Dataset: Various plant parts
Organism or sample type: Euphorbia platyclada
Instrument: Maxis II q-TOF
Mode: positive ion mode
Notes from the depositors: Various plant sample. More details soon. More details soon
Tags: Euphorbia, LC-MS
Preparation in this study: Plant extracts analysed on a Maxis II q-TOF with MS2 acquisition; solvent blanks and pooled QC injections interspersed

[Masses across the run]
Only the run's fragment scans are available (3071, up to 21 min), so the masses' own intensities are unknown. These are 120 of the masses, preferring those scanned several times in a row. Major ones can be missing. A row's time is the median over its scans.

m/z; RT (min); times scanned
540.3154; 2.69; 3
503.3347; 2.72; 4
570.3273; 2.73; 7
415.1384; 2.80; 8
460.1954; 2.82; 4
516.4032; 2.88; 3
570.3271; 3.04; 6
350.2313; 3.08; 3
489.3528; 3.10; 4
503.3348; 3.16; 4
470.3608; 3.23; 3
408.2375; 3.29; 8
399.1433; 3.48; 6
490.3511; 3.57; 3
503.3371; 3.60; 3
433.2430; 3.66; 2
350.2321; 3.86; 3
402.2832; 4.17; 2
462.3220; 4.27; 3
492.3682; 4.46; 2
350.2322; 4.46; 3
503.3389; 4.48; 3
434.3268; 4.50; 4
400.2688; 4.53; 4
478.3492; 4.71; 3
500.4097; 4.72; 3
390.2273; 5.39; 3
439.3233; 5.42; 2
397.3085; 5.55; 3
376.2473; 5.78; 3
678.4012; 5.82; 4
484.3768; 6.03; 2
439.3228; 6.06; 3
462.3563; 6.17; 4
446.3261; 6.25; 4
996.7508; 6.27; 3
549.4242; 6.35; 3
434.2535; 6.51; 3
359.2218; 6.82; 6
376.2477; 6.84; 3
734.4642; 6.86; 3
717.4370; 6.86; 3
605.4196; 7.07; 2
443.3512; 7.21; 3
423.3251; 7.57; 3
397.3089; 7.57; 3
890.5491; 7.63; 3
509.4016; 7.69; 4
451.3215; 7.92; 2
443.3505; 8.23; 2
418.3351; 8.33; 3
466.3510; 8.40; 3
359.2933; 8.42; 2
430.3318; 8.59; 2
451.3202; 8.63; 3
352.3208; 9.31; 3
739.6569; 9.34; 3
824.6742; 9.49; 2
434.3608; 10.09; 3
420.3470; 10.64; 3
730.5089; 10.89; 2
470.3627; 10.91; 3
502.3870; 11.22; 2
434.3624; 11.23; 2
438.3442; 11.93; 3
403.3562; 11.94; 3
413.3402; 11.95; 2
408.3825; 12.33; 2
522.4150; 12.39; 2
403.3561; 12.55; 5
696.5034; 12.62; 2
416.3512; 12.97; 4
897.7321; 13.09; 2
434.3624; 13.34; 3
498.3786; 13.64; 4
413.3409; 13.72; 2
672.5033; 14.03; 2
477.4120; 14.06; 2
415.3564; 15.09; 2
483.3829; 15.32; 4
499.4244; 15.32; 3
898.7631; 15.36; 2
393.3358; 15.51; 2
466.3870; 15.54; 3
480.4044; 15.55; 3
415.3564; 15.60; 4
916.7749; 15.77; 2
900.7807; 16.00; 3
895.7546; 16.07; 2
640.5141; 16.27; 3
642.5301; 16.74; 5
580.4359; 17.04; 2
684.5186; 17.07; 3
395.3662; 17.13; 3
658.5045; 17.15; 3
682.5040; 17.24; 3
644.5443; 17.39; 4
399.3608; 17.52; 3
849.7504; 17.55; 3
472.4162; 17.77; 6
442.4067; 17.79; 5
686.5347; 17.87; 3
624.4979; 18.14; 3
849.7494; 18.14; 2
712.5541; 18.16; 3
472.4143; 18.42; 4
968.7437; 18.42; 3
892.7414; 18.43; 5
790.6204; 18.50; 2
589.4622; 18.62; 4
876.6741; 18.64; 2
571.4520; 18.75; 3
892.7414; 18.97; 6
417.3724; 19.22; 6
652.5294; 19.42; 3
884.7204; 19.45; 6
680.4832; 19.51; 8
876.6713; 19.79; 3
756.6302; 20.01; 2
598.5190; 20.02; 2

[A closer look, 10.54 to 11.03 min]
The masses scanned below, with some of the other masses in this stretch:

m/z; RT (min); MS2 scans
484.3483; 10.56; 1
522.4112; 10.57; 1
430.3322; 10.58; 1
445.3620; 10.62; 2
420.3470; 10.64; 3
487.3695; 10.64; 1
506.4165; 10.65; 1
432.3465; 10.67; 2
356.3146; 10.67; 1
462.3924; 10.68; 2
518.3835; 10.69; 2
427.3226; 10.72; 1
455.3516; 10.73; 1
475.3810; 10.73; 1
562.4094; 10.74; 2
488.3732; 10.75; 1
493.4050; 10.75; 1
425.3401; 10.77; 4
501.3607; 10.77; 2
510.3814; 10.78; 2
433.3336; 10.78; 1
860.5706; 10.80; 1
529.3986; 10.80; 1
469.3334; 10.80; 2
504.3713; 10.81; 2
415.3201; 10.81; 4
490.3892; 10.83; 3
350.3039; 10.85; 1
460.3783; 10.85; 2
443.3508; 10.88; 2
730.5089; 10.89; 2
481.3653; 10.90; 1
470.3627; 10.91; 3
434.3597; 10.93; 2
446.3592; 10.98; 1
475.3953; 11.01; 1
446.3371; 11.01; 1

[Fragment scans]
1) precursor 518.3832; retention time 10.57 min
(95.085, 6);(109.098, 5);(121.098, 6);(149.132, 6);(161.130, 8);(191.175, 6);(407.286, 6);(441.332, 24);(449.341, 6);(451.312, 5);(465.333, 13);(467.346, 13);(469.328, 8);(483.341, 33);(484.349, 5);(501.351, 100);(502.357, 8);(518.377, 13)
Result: Best ion formula, uncertain: C31H52NO5+.
Annotated peaks:
  95.085 C7H11+
  441.332 C29H45O3+ (C2H7NO2 lost)
  465.333 C31H45O3+ (2 H2O + NH3 lost)
  469.328 C30H45O4+
  483.341 C31H47O4+ (H2O + NH3 lost)
  501.351 C31H49O5+ (NH3 lost)
  518.377 precursor

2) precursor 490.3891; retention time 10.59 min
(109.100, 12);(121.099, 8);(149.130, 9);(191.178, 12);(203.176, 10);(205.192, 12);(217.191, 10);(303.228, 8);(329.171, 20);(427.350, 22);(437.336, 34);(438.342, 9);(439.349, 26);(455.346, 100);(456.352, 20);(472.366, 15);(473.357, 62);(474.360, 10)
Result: Likely formula C30H48O4 ([M+NH4]+, ion C30H52NO4+).
Annotated peaks:
  109.100 C8H13+
  303.228 C20H31O2+ (C10H21NO2 lost)
  437.336 C30H45O2+ (2 H2O + NH3 lost)
  455.346 C30H47O3+ (H2O + NH3 lost)
  473.357 C30H49O4+ (NH3 lost)

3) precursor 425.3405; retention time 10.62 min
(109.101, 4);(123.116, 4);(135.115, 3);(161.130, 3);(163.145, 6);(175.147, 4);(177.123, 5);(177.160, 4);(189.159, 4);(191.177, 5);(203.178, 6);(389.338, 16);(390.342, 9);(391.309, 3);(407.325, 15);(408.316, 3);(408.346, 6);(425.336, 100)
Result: Best ion formula, uncertain: C29H45O2+.

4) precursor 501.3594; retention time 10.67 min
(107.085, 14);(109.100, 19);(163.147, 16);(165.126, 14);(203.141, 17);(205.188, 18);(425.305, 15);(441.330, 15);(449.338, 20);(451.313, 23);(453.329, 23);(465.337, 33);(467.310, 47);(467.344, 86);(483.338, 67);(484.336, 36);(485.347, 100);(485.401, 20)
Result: Best ion formula, uncertain: C29H50NaO5+. This ion alone may not settle the call.
Annotated peaks:
  441.330 C27H46NaO3+ (C2H4O2 lost)
  453.329 C28H46NaO3+ (CH4O2 lost)
  483.338 C29H48NaO4+ (H2O lost)

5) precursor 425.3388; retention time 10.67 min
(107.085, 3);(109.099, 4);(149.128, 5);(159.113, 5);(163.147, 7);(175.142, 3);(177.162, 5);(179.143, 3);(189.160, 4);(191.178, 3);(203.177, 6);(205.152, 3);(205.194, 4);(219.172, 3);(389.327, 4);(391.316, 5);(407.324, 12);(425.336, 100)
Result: Ion formula C29H45O2+; adduct and structure open.
Annotated peaks:
  107.085 C8H11+
  109.099 C8H13+
  163.147 C12H19+
  179.143 C12H19O+
  219.172 C15H23O+
  425.336 precursor

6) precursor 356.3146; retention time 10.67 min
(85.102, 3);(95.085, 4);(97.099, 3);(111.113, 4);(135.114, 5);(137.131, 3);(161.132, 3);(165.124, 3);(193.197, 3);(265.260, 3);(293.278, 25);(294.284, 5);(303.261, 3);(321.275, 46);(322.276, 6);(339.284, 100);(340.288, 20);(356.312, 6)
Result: Best ion formula, uncertain: C21H42NO3+.

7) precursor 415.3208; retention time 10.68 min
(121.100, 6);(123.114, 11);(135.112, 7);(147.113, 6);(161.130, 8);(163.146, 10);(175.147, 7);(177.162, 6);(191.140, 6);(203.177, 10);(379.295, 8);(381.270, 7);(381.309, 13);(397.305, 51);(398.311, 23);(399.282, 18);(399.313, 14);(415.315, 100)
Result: Ion formula C27H43O3+; adduct and structure open.

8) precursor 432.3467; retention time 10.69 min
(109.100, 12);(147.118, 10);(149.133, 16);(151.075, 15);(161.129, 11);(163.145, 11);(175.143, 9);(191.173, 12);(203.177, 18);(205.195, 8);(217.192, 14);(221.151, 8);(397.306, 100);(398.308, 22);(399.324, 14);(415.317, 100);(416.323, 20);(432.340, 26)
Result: Likely formula C27H42O3 ([M+NH4]+, ion C27H46NO3+).
Annotated peaks:
  109.100 C8H13+
  147.118 C11H15+
  151.075 C9H11O2+
  221.151 C14H21O2+
  397.306 C27H41O2+ (H2O + NH3 lost)
  415.317 C27H43O3+ (NH3 lost)

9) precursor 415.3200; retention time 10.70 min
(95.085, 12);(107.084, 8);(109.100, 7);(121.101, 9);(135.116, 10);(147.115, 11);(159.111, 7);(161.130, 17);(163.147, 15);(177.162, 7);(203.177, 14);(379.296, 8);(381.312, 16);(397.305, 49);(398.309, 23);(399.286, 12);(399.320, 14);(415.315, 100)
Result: Ion formula C27H43O3+; adduct and structure open. Class: Steroids and steroid derivatives.
Annotated peaks:
  95.085 C7H11+
  107.084 C8H11+
  109.100 C8H13+
  135.116 C10H15+
  147.115 C11H15+
  163.147 C12H19+
  379.296 C27H39O+ (2 H2O lost)
  397.305 C27H41O2+ (H2O lost)
  399.286 C26H39O3+ (CH4 lost)

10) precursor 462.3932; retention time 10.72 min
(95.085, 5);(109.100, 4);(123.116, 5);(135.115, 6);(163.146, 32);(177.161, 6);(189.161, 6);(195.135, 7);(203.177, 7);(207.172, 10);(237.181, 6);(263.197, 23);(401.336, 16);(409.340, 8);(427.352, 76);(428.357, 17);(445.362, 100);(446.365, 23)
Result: Likely formula C29H48O3 ([M+NH4]+, ion C29H52NO3+). A better scan would help confirm this.
Annotated peaks:
  95.085 C7H11+
  109.100 C8H13+
  123.116 C9H15+
  135.115 C10H15+
  207.172 C14H23O+
  263.197 C17H27O2+ (C12H25NO lost)
  427.352 C29H47O2+ (H2O + NH3 lost)
  445.362 C29H49O3+ (NH3 lost)

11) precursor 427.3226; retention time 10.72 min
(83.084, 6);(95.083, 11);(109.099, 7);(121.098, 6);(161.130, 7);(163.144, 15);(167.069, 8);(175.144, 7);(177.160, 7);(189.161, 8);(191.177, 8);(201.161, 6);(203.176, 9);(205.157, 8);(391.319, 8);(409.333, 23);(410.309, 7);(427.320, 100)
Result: Best ion formula, uncertain: C28H43O3+. A better scan would help confirm this.

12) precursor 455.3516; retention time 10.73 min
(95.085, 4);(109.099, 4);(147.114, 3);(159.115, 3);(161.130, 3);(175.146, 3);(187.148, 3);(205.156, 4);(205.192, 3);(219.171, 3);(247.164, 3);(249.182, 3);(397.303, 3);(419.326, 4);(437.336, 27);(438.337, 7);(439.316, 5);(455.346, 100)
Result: Likely formula C30H46O3 ([M+H]+, ion C30H47O3+).
Annotated peaks:
  95.085 C7H11+
  109.099 C8H13+
  159.115 C12H15+
  175.146 C13H19+
  187.148 C14H19+
  205.156 C14H21O+
  249.182 C16H25O2+
  419.326 C30H43O+ (2 H2O lost)
  437.336 C30H45O2+ (H2O lost)
  439.316 C29H43O3+ (CH4 lost)
  455.346 precursor

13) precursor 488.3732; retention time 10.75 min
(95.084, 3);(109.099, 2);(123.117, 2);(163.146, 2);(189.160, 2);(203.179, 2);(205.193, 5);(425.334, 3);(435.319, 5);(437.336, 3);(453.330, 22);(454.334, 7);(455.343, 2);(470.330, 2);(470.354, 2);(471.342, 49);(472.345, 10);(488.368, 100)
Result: Likely formula C30H46O4 ([M+NH4]+, ion C30H50NO4+).
Annotated peaks:
  95.084 C7H11+
  471.342 C30H47O4+ (NH3 lost)
  488.368 precursor

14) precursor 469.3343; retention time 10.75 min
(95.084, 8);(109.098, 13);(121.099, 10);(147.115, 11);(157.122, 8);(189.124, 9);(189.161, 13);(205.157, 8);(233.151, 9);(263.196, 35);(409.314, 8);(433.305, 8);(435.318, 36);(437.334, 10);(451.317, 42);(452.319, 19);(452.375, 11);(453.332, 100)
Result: Ion formula C30H45O4+; adduct and structure open.

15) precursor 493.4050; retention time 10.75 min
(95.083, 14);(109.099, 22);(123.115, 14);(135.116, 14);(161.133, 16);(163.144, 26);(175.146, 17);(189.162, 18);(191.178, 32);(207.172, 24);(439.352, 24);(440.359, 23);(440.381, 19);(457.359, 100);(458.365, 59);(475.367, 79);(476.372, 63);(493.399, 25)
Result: Best ion formula, uncertain: C30H54NO4+. The selected precursor is its M+1 isotope peak.

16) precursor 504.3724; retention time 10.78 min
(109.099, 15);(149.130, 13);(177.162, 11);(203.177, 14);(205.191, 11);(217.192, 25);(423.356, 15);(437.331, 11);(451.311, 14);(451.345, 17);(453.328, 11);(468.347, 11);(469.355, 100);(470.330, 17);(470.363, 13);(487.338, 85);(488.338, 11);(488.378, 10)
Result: Best ion formula, uncertain: C30H50NO5+. A better scan would help confirm this.
Annotated peaks:
  451.345 C27H47O5+ (C3H3N lost)
  468.347 C30H46NO3+ (2 H2O lost)
  470.330 C29H44NO4+
  487.338 C30H47O5+ (NH3 lost)
  488.338 C29H46NO5+ (CH4 lost)

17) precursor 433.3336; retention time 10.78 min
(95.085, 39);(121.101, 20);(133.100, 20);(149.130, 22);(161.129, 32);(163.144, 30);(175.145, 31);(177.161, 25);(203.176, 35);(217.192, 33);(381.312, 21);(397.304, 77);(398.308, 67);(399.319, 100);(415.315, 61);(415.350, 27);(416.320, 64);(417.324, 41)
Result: Ion formula C27H45O4+; adduct and structure open. Much of the strong signal is not assigned to this ion.

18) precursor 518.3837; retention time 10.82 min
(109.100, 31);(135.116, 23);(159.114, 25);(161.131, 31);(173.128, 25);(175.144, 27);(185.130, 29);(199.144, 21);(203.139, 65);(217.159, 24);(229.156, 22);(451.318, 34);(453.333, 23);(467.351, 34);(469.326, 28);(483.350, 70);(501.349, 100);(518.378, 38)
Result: Best ion formula, uncertain: C31H52NO5+. This ion alone may not settle the call.

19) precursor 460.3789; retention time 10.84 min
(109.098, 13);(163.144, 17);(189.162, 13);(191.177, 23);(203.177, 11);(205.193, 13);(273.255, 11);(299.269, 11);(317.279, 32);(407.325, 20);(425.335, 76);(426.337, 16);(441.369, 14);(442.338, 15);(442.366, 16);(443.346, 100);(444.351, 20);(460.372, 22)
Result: Likely formula C29H46O3 ([M+NH4]+, ion C29H50NO3+).

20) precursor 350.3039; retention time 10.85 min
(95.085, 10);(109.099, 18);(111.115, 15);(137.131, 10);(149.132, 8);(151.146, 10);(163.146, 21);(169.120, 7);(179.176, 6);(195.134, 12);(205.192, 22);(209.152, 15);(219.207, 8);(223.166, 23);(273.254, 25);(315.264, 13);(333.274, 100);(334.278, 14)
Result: Precursor loses NH3 to 333.274, H2O + NH3 to 315.264. Ranked ion formulas (unconfirmed): C22H40NO2+, score 0.79; C20H41NNaO2+, score 0.13. Assuming C22H40NO2+: fragment formulas: 333.274 C22H37O2+, 315.264 C22H35O+, 209.152 C13H21O2+, 169.120 C10H17O2+, 111.115 C8H15+, 95.085 C7H11+.

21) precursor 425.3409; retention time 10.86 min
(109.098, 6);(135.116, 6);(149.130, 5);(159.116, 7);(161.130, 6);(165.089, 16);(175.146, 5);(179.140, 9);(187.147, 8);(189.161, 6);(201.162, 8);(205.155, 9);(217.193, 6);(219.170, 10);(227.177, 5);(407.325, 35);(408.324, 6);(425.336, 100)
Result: Best ion formula, uncertain: C29H45O2+. A better scan would help confirm this.

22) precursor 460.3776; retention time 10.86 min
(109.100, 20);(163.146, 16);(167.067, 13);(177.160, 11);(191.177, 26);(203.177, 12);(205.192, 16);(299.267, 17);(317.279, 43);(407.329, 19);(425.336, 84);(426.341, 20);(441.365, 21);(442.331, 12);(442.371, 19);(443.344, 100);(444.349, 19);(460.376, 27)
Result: Likely formula C29H46O3 ([M+NH4]+, ion C29H50NO3+). Much of the strong signal is not assigned to this ion.

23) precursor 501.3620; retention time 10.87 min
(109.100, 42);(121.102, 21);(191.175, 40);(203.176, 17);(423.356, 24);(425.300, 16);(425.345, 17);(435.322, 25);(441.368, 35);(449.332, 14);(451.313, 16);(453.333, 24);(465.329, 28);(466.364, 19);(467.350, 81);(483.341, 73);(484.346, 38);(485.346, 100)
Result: Best ion formula, uncertain: C31H49O5+. A better scan would help confirm this.

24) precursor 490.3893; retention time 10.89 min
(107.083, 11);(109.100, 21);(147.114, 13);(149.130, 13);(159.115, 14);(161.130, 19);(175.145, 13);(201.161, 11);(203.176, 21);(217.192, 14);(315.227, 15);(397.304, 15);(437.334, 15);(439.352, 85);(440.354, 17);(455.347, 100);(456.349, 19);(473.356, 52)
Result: Best ion formula, uncertain: C30H52NO4+.

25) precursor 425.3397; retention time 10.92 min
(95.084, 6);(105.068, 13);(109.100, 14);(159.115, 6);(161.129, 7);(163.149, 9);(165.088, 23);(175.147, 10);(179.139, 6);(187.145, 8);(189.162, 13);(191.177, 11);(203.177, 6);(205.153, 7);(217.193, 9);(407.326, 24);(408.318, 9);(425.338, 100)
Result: Best ion formula, uncertain: C29H45O2+.
Annotated peaks:
  95.084 C7H11+
  109.100 C8H13+
  159.115 C12H15+
  163.149 C12H19+
  175.147 C13H19+
  407.326 C29H43O+ (H2O lost)
  425.338 precursor

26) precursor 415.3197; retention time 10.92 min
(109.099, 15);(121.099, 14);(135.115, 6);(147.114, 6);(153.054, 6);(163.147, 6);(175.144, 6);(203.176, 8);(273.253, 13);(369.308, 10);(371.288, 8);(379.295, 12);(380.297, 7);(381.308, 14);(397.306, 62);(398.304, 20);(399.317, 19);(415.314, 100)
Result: Precursor loses H2O to 397.306, 2 H2O to 379.295.

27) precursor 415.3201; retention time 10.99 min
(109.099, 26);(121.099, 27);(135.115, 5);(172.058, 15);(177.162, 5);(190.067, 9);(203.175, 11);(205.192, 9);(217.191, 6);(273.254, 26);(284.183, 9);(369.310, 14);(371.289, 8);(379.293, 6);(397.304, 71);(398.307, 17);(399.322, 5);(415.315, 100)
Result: Best ion formula, uncertain: C27H43O3+.

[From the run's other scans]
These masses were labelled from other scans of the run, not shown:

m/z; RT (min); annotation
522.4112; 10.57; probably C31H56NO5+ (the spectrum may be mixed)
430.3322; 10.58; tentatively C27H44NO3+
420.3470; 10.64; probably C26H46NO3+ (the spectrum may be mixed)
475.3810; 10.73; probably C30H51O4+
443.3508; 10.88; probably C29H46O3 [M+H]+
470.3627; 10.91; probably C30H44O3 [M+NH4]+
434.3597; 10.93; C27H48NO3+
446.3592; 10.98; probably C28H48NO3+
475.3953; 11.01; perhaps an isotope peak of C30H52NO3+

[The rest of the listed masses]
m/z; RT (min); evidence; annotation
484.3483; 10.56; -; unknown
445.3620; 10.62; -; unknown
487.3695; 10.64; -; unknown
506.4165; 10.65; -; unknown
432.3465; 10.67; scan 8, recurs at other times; probably C27H42O3 [M+NH4]+ (perhaps background, or a peak's tail)
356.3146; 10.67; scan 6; tentatively C21H42NO3+
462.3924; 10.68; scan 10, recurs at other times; probably C29H48O3 [M+NH4]+ (perhaps background, or a peak's tail)
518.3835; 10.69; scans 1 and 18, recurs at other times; tentatively C31H52NO5+ (perhaps background, or a peak's tail)
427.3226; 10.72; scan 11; tentatively C28H43O3+
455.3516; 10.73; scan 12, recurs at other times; probably C30H46O3 [M+H]+ (perhaps background, or a peak's tail)
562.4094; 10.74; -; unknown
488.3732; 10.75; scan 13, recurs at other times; probably C30H46O4 [M+NH4]+ (perhaps background, or a peak's tail)
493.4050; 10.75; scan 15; perhaps an isotope peak of C30H54NO4+
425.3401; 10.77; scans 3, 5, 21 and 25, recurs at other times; tentatively C29H45O2+ (perhaps background, or a peak's tail)
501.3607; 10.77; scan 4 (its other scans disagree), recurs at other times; tentatively C29H50NaO5+ (perhaps background, or a peak's tail)
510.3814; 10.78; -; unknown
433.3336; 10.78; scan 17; probably C27H45O4+ (the spectrum may be mixed)
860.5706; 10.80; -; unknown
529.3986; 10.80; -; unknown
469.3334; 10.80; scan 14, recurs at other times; probably C30H45O4+ (perhaps background, or a peak's tail)
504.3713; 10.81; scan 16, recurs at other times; tentatively C30H50NO5+ (perhaps background, or a peak's tail)
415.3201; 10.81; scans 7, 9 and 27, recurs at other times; probably C27H43O3+ (perhaps background, or a peak's tail)
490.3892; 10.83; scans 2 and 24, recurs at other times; probably C30H48O4 [M+NH4]+ (perhaps background, or a peak's tail)
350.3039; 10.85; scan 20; unknown
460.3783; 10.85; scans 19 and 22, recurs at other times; probably C29H46O3 [M+NH4]+ (perhaps background, or a peak's tail)
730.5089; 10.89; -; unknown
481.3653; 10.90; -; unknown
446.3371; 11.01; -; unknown